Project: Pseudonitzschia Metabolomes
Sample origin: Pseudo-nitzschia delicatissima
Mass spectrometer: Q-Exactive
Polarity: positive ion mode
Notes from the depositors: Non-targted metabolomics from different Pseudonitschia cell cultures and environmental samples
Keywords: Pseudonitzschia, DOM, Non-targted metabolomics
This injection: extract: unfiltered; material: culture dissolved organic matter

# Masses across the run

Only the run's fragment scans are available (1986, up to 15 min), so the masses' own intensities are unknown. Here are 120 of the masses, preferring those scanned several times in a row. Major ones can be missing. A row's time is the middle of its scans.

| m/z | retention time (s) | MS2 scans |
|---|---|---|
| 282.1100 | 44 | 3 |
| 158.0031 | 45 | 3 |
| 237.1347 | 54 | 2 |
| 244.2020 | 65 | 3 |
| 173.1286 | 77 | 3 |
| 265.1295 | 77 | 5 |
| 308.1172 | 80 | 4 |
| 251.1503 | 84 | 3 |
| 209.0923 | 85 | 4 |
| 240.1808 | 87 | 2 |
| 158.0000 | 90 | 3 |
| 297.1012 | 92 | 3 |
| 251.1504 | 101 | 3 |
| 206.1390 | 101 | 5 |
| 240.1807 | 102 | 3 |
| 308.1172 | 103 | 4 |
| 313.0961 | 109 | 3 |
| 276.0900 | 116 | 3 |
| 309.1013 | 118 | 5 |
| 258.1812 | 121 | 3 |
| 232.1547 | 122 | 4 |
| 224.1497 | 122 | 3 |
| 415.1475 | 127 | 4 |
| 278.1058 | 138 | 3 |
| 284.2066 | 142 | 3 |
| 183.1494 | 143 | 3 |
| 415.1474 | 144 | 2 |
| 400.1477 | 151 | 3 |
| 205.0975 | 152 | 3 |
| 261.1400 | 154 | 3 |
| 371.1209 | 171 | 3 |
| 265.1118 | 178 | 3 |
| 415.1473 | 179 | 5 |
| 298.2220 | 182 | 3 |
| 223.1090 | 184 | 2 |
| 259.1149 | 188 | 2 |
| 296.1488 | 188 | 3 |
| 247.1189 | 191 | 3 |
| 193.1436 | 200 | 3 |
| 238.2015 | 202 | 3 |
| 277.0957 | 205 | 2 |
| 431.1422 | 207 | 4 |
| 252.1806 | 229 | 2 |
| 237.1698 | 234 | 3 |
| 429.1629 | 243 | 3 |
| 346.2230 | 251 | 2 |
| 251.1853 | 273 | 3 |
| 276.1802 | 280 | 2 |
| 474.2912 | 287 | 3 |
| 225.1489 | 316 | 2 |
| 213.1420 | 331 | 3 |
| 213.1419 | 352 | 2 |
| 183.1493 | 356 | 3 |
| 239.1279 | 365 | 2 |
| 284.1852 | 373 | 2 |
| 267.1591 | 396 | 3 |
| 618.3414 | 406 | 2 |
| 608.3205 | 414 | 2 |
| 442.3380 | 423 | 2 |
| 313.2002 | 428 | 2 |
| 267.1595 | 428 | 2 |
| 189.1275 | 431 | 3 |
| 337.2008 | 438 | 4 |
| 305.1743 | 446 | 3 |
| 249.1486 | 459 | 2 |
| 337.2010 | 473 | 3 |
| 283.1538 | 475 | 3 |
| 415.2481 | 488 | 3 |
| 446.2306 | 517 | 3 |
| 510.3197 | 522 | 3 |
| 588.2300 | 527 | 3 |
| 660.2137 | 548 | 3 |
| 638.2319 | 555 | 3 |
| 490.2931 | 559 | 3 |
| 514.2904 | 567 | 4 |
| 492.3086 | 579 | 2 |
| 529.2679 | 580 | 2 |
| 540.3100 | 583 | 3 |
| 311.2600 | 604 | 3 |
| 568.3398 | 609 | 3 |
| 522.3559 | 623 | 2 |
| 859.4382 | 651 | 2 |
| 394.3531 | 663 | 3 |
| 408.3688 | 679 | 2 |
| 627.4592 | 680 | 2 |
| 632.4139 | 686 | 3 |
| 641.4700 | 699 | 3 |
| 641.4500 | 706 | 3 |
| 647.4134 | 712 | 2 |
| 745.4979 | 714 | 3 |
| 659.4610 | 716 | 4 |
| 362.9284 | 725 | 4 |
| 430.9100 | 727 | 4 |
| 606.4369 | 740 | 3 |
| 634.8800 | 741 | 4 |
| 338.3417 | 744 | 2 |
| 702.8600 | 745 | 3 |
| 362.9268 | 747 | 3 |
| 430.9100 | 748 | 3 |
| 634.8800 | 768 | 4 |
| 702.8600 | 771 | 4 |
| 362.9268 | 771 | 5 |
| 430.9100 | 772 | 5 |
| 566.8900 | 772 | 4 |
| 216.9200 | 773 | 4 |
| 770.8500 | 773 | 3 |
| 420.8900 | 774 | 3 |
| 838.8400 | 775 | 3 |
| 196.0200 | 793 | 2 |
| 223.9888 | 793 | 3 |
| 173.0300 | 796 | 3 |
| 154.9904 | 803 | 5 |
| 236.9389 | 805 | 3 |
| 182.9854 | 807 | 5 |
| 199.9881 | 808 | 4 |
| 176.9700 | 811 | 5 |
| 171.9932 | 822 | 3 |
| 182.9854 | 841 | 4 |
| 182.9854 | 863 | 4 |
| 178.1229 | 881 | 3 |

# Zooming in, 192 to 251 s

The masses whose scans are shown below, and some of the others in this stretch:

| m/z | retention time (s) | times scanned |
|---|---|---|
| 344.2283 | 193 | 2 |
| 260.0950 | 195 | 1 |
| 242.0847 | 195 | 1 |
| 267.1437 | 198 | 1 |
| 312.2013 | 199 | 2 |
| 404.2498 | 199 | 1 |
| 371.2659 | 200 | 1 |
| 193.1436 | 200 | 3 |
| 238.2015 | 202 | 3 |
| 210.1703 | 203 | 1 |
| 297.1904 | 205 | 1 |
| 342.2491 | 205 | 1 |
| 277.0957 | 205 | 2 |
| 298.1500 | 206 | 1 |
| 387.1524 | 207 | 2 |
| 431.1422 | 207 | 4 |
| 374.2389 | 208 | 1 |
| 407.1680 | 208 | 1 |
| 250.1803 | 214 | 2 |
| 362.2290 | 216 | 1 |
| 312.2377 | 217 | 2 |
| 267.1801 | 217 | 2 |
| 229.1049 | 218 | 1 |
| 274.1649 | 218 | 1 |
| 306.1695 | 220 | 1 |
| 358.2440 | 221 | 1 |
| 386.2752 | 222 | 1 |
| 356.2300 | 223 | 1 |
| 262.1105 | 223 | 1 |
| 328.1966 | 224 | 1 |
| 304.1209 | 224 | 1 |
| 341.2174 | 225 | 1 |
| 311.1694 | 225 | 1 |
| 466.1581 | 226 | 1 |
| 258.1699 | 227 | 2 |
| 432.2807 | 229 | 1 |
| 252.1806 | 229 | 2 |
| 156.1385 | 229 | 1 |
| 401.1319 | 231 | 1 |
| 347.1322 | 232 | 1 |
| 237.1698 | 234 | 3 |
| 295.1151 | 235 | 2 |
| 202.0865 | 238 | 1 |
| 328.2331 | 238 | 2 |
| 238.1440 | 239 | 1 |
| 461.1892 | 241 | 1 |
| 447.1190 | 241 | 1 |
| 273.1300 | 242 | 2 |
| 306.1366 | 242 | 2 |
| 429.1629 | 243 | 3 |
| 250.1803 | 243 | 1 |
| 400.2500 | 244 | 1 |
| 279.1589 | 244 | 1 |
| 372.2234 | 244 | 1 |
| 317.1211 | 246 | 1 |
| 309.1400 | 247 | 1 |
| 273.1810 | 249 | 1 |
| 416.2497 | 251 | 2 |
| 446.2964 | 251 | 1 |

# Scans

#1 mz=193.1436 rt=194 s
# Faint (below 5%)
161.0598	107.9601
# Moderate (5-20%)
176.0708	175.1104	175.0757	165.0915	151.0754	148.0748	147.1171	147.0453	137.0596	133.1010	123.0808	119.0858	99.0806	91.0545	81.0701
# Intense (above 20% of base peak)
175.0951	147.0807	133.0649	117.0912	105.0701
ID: Ion C9H21O4+, likely [M+H]+ of C9H20O4; structure open. (p = 0.95).
Assigned peaks:
  81.0701 C6H9+
  91.0545 C7H7+
  99.0806 C6H11O+
  105.0701 C8H9+
  117.0912 C6H13O2+ (loss of C3H8O2)
  123.0808 C8H11O+

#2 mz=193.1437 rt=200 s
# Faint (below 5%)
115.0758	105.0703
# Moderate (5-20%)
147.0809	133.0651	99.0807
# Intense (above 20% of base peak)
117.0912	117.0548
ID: Ion C9H21O4+, likely [M+H]+ of C9H20O4; structure open. (p = 0.93).
Assigned peaks:
  99.0807 C6H11O+
  105.0703 C8H9+
  115.0758 C6H11O2+
  117.0912 C6H13O2+ (loss of C3H8O2)

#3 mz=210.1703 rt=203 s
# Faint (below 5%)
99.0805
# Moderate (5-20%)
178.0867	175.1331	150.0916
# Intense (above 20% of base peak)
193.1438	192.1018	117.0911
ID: Comes out with scan 1, and the two masses fit one molecule, C9H20O4, as [M+H]+ there and [M+NH4]+ here. That would make the ion C9H24NO4+.
Candidates for C9H20O4 [M+NH4]+, with the chance of each:
  1-[2-(2-hydroxypropoxy)propoxy]propan-2-ol, CC(O)COCC(C)OCC(C)O: 12%
  3-[3-(3-hydroxypropoxy)propoxy]propan-1-ol, OCCCOCCCOCCCO: 8%
  none of these: 80%
Assigned peaks:
  99.0805 C6H11O+
  117.0911 C6H13O2+
  175.1331 C9H19O3+ (loss of H2O + NH3)
  193.1438 C9H21O4+ (loss of NH3)

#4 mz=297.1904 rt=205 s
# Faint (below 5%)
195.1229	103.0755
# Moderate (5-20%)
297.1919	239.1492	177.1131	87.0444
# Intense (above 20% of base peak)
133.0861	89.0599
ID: Ion C13H29O7+, likely [M+H]+ of C13H28O7; structure open. (p = 0.99). Likely class: Organooxygen compounds.
Assigned peaks:
  87.0444 C4H7O2+
  89.0599 C4H9O2+
  103.0755 C5H11O2+ (loss of C8H18O5)
  133.0861 C6H13O3+ (loss of C7H16O4)
  177.1131 C8H17O4+ (loss of C5H12O3)
  195.1229 C8H19O5+ (loss of C5H10O2)
  239.1492 C10H23O6+ (loss of C3H6O)
  297.1919 precursor

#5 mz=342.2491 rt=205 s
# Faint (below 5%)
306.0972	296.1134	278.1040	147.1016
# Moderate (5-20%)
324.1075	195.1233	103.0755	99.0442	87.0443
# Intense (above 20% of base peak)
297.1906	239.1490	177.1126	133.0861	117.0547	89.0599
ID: Ion C15H36NO7+, likely [M+NH4]+ of C15H32O7; structure open. (p = 0.78).
Assigned peaks:
  87.0443 C4H7O2+
  89.0599 C4H9O2+
  99.0442 C5H7O2+
  103.0755 C5H11O2+
  117.0547 C5H9O3+
  133.0861 C6H13O3+
  147.1016 C7H15O3+
  177.1126 C8H17O4+
  195.1233 C8H19O5+ (loss of C7H17NO2)
  239.1490 C10H23O6+ (loss of C5H13NO)
  297.1906 C13H29O7+ (loss of C2H7N)

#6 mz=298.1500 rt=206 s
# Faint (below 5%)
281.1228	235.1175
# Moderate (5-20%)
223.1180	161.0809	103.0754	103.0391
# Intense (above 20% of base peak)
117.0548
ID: Composition C11H24NO8+; not identified further. (p = 1.00).
Assigned peaks:
  103.0391 C4H7O3+ (loss of C7H17NO5)
  103.0754 C5H11O2+ (loss of C6H13NO6)
  117.0548 C5H9O3+ (loss of C6H15NO5)
  161.0809 C7H13O4+ (loss of C4H11NO4)
  223.1180 C9H19O6+ (loss of C2H5NO2)
  235.1175 C10H19O6+ (loss of CH5NO2)
  281.1228 C11H21O8+ (loss of NH3)

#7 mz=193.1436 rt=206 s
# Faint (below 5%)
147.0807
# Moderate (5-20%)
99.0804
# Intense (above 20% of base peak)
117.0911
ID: Ion C9H21O4+, likely [M+H]+ of C9H20O4; structure open. (p = 0.97).
Assigned peaks:
  99.0804 C6H11O+
  117.0911 C6H13O2+ (loss of C3H8O2)

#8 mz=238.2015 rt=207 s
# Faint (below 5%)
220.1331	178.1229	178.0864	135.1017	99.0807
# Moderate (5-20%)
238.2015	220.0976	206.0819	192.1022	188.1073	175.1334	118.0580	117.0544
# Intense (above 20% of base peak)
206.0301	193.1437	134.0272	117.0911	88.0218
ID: Ion C11H28NO4+, likely [M+NH4]+ of C11H24O4; structure open. A better scan would help confirm this. (p = 0.81).
Assigned peaks:
  99.0807 C6H11O+
  117.0544 C5H9O3+
  117.0911 C6H13O2+
  135.1017 C6H15O3+ (loss of C5H13NO)
  175.1334 C9H19O3+
  193.1437 C9H21O4+ (loss of C2H7N)
  238.2015 precursor

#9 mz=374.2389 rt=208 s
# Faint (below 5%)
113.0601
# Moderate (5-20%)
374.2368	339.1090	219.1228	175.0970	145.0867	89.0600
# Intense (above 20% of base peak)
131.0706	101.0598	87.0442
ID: Small ions: 145.0867 C7H13O3+, 131.0706 C6H11O3+, 101.0598 C5H9O2+, 89.0600 C4H9O2+, 87.0442 C4H7O2+.

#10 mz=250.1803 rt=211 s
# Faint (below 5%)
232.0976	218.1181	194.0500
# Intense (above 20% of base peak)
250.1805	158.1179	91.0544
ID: Ion C15H24NO2+, likely [M]+ of C15H24NO2; structure open. (p = 0.90).
Candidates, with the chance of each:
  C[N+](C)(CCCCCC(=O)O)Cc1ccccc1 as [M]+ (in silico): 21%
  8-(benzylamino)octanoic acid, O=C(O)CCCCCCCNCc1ccccc1 as [M+H]+: 3%
  none of these: 76%
Assigned peaks:
  91.0544 C7H7+ (loss of C8H17NO2)
  158.1179 C8H16NO2+ (loss of C7H8)
  250.1805 precursor

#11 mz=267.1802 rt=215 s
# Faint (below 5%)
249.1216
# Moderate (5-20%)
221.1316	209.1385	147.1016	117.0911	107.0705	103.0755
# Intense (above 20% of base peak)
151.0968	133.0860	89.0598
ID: Ion C12H27O6+, likely [M+H]+ of C12H26O6; structure open. (p = 0.92).
Candidates for C12H26O6 [M+H]+, with the chance of each:
  CC(CO)OCC(C)OCCOCCOCCO (in silico): 8%
  CC(CO)OC(C)COCCOCCOCCO (in silico): 4%
  CC(O)COC(C)COCCOCCOCCO (in silico): 3%
  none of these: 85%
Assigned peaks:
  89.0598 C4H9O2+ (loss of C8H18O4)
  103.0755 C5H11O2+ (loss of C7H16O4)
  107.0705 C4H11O3+ (loss of C8H16O3)
  117.0911 C6H13O2+ (loss of C6H14O4)
  133.0860 C6H13O3+ (loss of C6H14O3)
  147.1016 C7H15O3+ (loss of C5H12O3)
  151.0968 C6H15O4+ (loss of C6H12O2)
  209.1385 C9H21O5+ (loss of C3H6O)

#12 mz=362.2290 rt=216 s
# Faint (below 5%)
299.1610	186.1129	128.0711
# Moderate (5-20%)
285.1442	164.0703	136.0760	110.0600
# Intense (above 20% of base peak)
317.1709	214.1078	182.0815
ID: Best ion formula, uncertain: C16H32N3O6+. This ion alone may not settle the call. (p = 0.66).
Assigned peaks:
  110.0600 C6H8NO+
  128.0711 C6H10NO2+
  136.0760 C8H10NO+
  164.0703 C9H10NO2+
  182.0815 C9H12NO3+
  186.1129 C9H16NO3+ (loss of C7H16N2O3)
  214.1078 C10H16NO4+ (loss of C6H16N2O2)
  285.1442 C13H21N2O5+
  299.1610 C14H23N2O5+
  317.1709 C14H25N2O6+ (loss of C2H7N)

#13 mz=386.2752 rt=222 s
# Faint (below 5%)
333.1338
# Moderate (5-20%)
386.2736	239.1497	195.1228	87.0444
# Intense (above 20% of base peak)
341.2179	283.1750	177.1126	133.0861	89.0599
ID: Best ion formula, uncertain: C17H40NO8+. (p = 0.57).
Assigned peaks:
  87.0444 C4H7O2+
  89.0599 C4H9O2+
  133.0861 C6H13O3+
  177.1126 C8H17O4+
  195.1228 C8H19O5+ (loss of C9H21NO3)
  239.1497 C10H23O6+ (loss of C7H17NO2)
  283.1750 C12H27O7+ (loss of C5H13NO)
  341.2179 C15H33O8+ (loss of C2H7N)
  386.2736 precursor

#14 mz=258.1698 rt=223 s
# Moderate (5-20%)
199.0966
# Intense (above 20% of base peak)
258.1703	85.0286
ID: Lipid: CAR 6:1 (C13H23NO4, [M+H]+).
Assigned peaks:
  85.0286 C4H5O2+ (loss of C9H19NO2)
  199.0966 C10H15O4+ (loss of C3H9N)
  258.1703 precursor

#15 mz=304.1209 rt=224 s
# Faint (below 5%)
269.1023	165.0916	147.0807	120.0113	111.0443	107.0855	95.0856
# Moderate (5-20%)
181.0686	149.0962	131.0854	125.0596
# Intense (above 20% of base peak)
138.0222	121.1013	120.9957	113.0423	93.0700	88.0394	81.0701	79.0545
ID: Best ion formula, uncertain: C13H22NO5S+. (p = 0.83).
Assigned peaks:
  79.0545 C6H7+
  81.0701 C6H9+
  88.0394 C3H6NO2+
  93.0700 C7H9+
  95.0856 C7H11+
  107.0855 C8H11+ (loss of C5H11NO5S)
  111.0443 C6H7O2+ (loss of C7H15NO3S)
  113.0423 C6H9S+ (loss of C7H13NO5)
  120.0113 C3H6NO2S+ (loss of C10H16O3)
  120.9957 C3H5O3S+ (loss of C10H17NO2)
  121.1013 C9H13+ (loss of C4H9NO5S)
  125.0596 C7H9O2+ (loss of C6H13NO3S)
  131.0854 C10H11+
  138.0222 C3H8NO3S+ (loss of C10H14O2)
  147.0807 C10H11O+
  149.0962 C10H13O+ (loss of C3H9NO4S)
  165.0916 C10H13O2+ (loss of C3H9NO3S)
  181.0686 C10H13OS+ (loss of C3H9NO4)

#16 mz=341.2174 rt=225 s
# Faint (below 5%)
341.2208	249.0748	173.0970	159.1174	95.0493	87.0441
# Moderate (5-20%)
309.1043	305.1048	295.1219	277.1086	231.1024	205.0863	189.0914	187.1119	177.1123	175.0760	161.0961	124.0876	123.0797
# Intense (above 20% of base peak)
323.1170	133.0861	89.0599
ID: Ion C15H33O8+, likely [M+H]+ of C15H32O8; structure open. (p = 0.87).
Candidates for C15H32O8 [M+H]+, with the chance of each:
  COCCOCCOCCOCCOCCOCCOCCO: 33%
  OCCCOCCOCCOCCOCCOCCOCCO: 4%
  none of these: 63%
Assigned peaks:
  87.0441 C4H7O2+
  89.0599 C4H9O2+
  95.0493 C6H7O+
  123.0797 C8H11O+
  133.0861 C6H13O3+
  159.1174 C12H15+
  161.0961 C11H13O+
  173.0970 C12H13O+
  175.0760 C11H11O2+
  177.1123 C8H17O4+ (loss of C7H16O4)
  187.1119 C13H15O+
  341.2208 precursor

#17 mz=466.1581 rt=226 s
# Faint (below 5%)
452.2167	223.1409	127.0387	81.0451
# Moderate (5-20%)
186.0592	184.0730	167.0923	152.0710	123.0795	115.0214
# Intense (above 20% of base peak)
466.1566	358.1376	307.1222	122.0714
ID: Small ions: 152.0710 C8H10NO2+, 122.0714 C6H8N3+. Candidate ion formulas, none certain: C20H28N5O4S2+ 0.22.

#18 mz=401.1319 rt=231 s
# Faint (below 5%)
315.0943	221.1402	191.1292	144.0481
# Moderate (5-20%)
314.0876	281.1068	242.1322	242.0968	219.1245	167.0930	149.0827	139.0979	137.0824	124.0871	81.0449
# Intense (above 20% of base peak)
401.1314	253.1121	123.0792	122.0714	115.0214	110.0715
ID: Small ions: 167.0930 C7H11N4O+, 139.0979 C6H11N4+, 137.0824 C6H9N4+, 124.0871 C6H10N3+, 122.0714 C6H8N3+, 110.0715 C5H8N3+, 81.0449 C4H5N2+. Possible markers: 110.0715 (histidine immonium). Candidate ion formulas, none certain: C16H25N4O4S2+ 0.13.

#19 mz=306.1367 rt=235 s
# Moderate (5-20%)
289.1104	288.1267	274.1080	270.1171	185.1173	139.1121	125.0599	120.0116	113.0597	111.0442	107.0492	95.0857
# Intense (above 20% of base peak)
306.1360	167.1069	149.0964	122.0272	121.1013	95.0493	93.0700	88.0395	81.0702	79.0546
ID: Ion C13H24NO5S+, likely [M+H]+ of C13H23NO5S; structure open. (p = 0.74).
Assigned peaks:
  79.0546 C6H7+
  81.0702 C6H9+
  88.0395 C3H6NO2+
  93.0700 C7H9+
  95.0493 C6H7O+
  95.0857 C7H11+
  107.0492 C7H7O+
  111.0442 C6H7O2+ (loss of C7H17NO3S)
  113.0597 C6H9O2+ (loss of C7H15NO3S)
  120.0116 C3H6NO2S+ (loss of C10H18O3)
  121.1013 C9H13+ (loss of C4H11NO5S)
  122.0272 C3H8NO2S+ (loss of C10H16O3)
  125.0599 C7H9O2+ (loss of C6H15NO3S)
  139.1121 C9H15O+ (loss of C4H9NO4S)
  149.0964 C10H13O+
  167.1069 C10H15O2+ (loss of C3H9NO3S)
  185.1173 C10H17O3+ (loss of C3H7NO2S)
  270.1171 C13H20NO3S+ (loss of 2 H2O)
  288.1267 C13H22NO4S+ (loss of H2O)
  289.1104 C13H21O5S+ (loss of NH3)
  306.1360 precursor

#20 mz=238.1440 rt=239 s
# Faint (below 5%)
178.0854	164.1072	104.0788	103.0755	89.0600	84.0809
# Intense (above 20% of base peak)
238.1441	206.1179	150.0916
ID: Composition C13H20NO3+; not identified further. (p = 0.99).
Assigned peaks:
  84.0809 C5H10N+ (loss of C8H10O3)
  103.0755 C5H11O2+ (loss of C8H9NO)
  150.0916 C9H12NO+ (loss of C4H8O2)
  164.1072 C10H14NO+ (loss of C3H6O2)
  206.1179 C12H16NO2+ (loss of CH4O)
  238.1441 precursor

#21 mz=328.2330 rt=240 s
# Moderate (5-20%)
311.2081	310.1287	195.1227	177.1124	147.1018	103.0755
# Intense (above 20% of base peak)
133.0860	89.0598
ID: Ion C14H34NO7+, likely [M+NH4]+ of C14H30O7; structure open. (p = 0.97). Likely class: Organooxygen compounds.
Candidates for C14H30O7 [M+NH4]+, with the chance of each:
  OCCCOCCOCCOCCOCCOCCCO: 10%
  OCCCOCCCOCCOCCOCCOCCO (in silico): 5%
  CC(O)COC(C)COCCOCCOCCOCCO (in silico): 4%
  none of these: 81%
Assigned peaks:
  89.0598 C4H9O2+
  103.0755 C5H11O2+
  133.0860 C6H13O3+
  147.1018 C7H15O3+
  177.1124 C8H17O4+
  195.1227 C8H19O5+ (loss of C6H15NO2)
  311.2081 C14H31O7+ (loss of NH3)

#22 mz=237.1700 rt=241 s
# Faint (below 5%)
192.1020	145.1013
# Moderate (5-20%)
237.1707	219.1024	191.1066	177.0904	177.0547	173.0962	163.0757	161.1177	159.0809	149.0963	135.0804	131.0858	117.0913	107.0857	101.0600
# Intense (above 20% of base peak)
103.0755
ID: Ion C11H25O5+, likely [M+H]+ of C11H24O5; structure open. (p = 0.97).
Assigned peaks:
  101.0600 C5H9O2+
  103.0755 C5H11O2+ (loss of C6H14O3)
  107.0857 C8H11+
  117.0913 C6H13O2+ (loss of C5H12O3)
  135.0804 C9H11O+
  149.0963 C10H13O+
  161.1177 C8H17O3+ (loss of C3H8O2)
  237.1707 precursor

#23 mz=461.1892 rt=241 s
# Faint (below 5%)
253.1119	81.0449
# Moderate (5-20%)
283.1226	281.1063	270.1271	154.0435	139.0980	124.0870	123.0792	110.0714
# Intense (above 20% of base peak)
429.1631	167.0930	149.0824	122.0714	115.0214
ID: Precursor loses CH4O to 429.1631. Small ions: 167.0930 C7H11N4O+, 149.0824 C7H9N4+, 139.0980 C6H11N4+, 124.0870 C6H10N3+, 122.0714 C6H8N3+, 110.0714 C5H8N3+.

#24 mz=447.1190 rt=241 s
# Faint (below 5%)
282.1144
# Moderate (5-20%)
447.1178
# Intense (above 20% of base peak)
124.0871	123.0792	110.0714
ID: Small ions: 124.0871 C6H10N3+, 110.0714 C5H8N3+. Possible markers: 110.0714 (histidine immonium). Candidate ion formulas, none certain: C16H23N4O9S+ 0.39.

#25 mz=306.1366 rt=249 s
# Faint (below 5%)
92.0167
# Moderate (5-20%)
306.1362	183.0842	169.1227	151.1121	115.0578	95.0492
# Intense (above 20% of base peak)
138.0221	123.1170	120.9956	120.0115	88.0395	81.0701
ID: Ion C13H24NO5S+, likely [M+H]+ of C13H23NO5S; structure open. (p = 0.95).
Assigned peaks:
  81.0701 C6H9+
  88.0395 C3H6NO2+
  92.0167 C2H6NOS+
  95.0492 C6H7O+
  115.0578 C6H11S+ (loss of C7H13NO5)
  120.0115 C3H6NO2S+ (loss of C10H18O3)
  120.9956 C3H5O3S+ (loss of C10H19NO2)
  123.1170 C9H15+ (loss of C4H9NO5S)
  138.0221 C3H8NO3S+ (loss of C10H16O2)
  151.1121 C10H15O+ (loss of C3H9NO4S)
  169.1227 C10H17O2+ (loss of C3H7NO3S)
  183.0842 C10H15OS+ (loss of C3H9NO4)
  306.1362 precursor

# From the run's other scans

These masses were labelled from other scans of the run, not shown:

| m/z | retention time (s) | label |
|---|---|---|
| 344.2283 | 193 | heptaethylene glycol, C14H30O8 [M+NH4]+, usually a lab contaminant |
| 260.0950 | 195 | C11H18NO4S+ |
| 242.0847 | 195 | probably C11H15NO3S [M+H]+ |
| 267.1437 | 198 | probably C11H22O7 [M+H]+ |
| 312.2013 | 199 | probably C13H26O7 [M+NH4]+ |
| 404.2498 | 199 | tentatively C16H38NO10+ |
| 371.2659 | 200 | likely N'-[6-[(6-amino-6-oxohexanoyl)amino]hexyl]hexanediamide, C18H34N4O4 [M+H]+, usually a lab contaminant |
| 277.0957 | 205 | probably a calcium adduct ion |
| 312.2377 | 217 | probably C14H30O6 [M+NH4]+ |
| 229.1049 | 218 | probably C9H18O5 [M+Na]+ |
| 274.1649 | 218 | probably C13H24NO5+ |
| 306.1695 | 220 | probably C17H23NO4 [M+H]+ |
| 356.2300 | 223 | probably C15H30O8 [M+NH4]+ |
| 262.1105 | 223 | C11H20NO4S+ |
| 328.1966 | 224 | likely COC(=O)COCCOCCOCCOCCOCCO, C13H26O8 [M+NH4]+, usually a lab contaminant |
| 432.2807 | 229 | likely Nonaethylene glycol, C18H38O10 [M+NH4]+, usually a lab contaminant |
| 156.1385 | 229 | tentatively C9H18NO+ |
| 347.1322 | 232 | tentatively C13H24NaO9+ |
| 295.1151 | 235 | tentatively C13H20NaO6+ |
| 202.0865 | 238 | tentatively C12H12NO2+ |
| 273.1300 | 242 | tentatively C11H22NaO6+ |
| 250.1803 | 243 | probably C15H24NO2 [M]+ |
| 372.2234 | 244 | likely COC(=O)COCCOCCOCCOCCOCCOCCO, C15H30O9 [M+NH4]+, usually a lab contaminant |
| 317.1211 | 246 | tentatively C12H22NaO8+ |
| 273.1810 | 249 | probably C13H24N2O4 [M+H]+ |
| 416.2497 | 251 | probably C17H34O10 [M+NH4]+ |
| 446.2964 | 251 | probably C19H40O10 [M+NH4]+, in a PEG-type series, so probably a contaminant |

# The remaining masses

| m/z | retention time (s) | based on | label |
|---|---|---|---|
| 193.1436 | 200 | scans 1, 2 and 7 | probably C9H20O4 [M+H]+ |
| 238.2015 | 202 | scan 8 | probably C11H24O4 [M+NH4]+ |
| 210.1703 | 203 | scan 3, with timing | probably [M+NH4]+ of the molecule that gives 193.1436 (C9H20O4) |
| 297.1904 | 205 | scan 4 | probably C13H28O7 [M+H]+ |
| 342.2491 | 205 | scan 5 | probably C15H32O7 [M+NH4]+ |
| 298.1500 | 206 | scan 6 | C11H24NO8+ |
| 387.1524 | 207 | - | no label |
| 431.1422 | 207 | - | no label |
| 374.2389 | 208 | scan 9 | no label |
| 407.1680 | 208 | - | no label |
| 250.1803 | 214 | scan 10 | probably C15H24NO2 [M]+ |
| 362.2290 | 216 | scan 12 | tentatively C16H32N3O6+ |
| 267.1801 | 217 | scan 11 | probably C12H26O6 [M+H]+ |
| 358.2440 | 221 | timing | probably [M+NH4]+ of the molecule that gives 341.2174 (C15H32O8) |
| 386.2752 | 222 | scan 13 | tentatively C17H40NO8+ |
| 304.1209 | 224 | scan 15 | tentatively C13H22NO5S+ |
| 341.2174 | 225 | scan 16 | probably C15H32O8 [M+H]+ |
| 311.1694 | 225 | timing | probably [M+H]+ of the molecule that gives 328.1966 (likely COC(=O)COCCOCCOCCOCCOCCO), usually a lab contaminant |
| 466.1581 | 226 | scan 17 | no label |
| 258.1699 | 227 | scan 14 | CAR 6:1, C13H23NO4 [M+H]+ |
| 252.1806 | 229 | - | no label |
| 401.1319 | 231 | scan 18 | no label |
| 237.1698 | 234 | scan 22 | probably C11H24O5 [M+H]+ |
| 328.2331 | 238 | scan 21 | probably C14H30O7 [M+NH4]+, in a PEG-type series, so probably a contaminant |
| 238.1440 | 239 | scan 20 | C13H20NO3+ |
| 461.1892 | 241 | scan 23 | no label |
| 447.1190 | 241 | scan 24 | no label |
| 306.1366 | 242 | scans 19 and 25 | probably C13H23NO5S [M+H]+ |
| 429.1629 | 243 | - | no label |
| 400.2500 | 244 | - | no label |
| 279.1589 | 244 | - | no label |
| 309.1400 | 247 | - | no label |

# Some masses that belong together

- At 200 s, 2 masses probably come from one molecule, C9H20O4: 193.1436 [M+H]+ and 210.1703 [M+NH4]+.
- At 224 s, 2 masses probably come from one molecule, likely COC(=O)COCCOCCOCCOCCOCCO (C13H26O8), usually a lab contaminant: 328.1966 [M+NH4]+ and 311.1694 [M+H]+.
- At 225 s, 2 masses probably come from one molecule, C15H32O8: 341.2174 [M+H]+ and 358.2440 [M+NH4]+.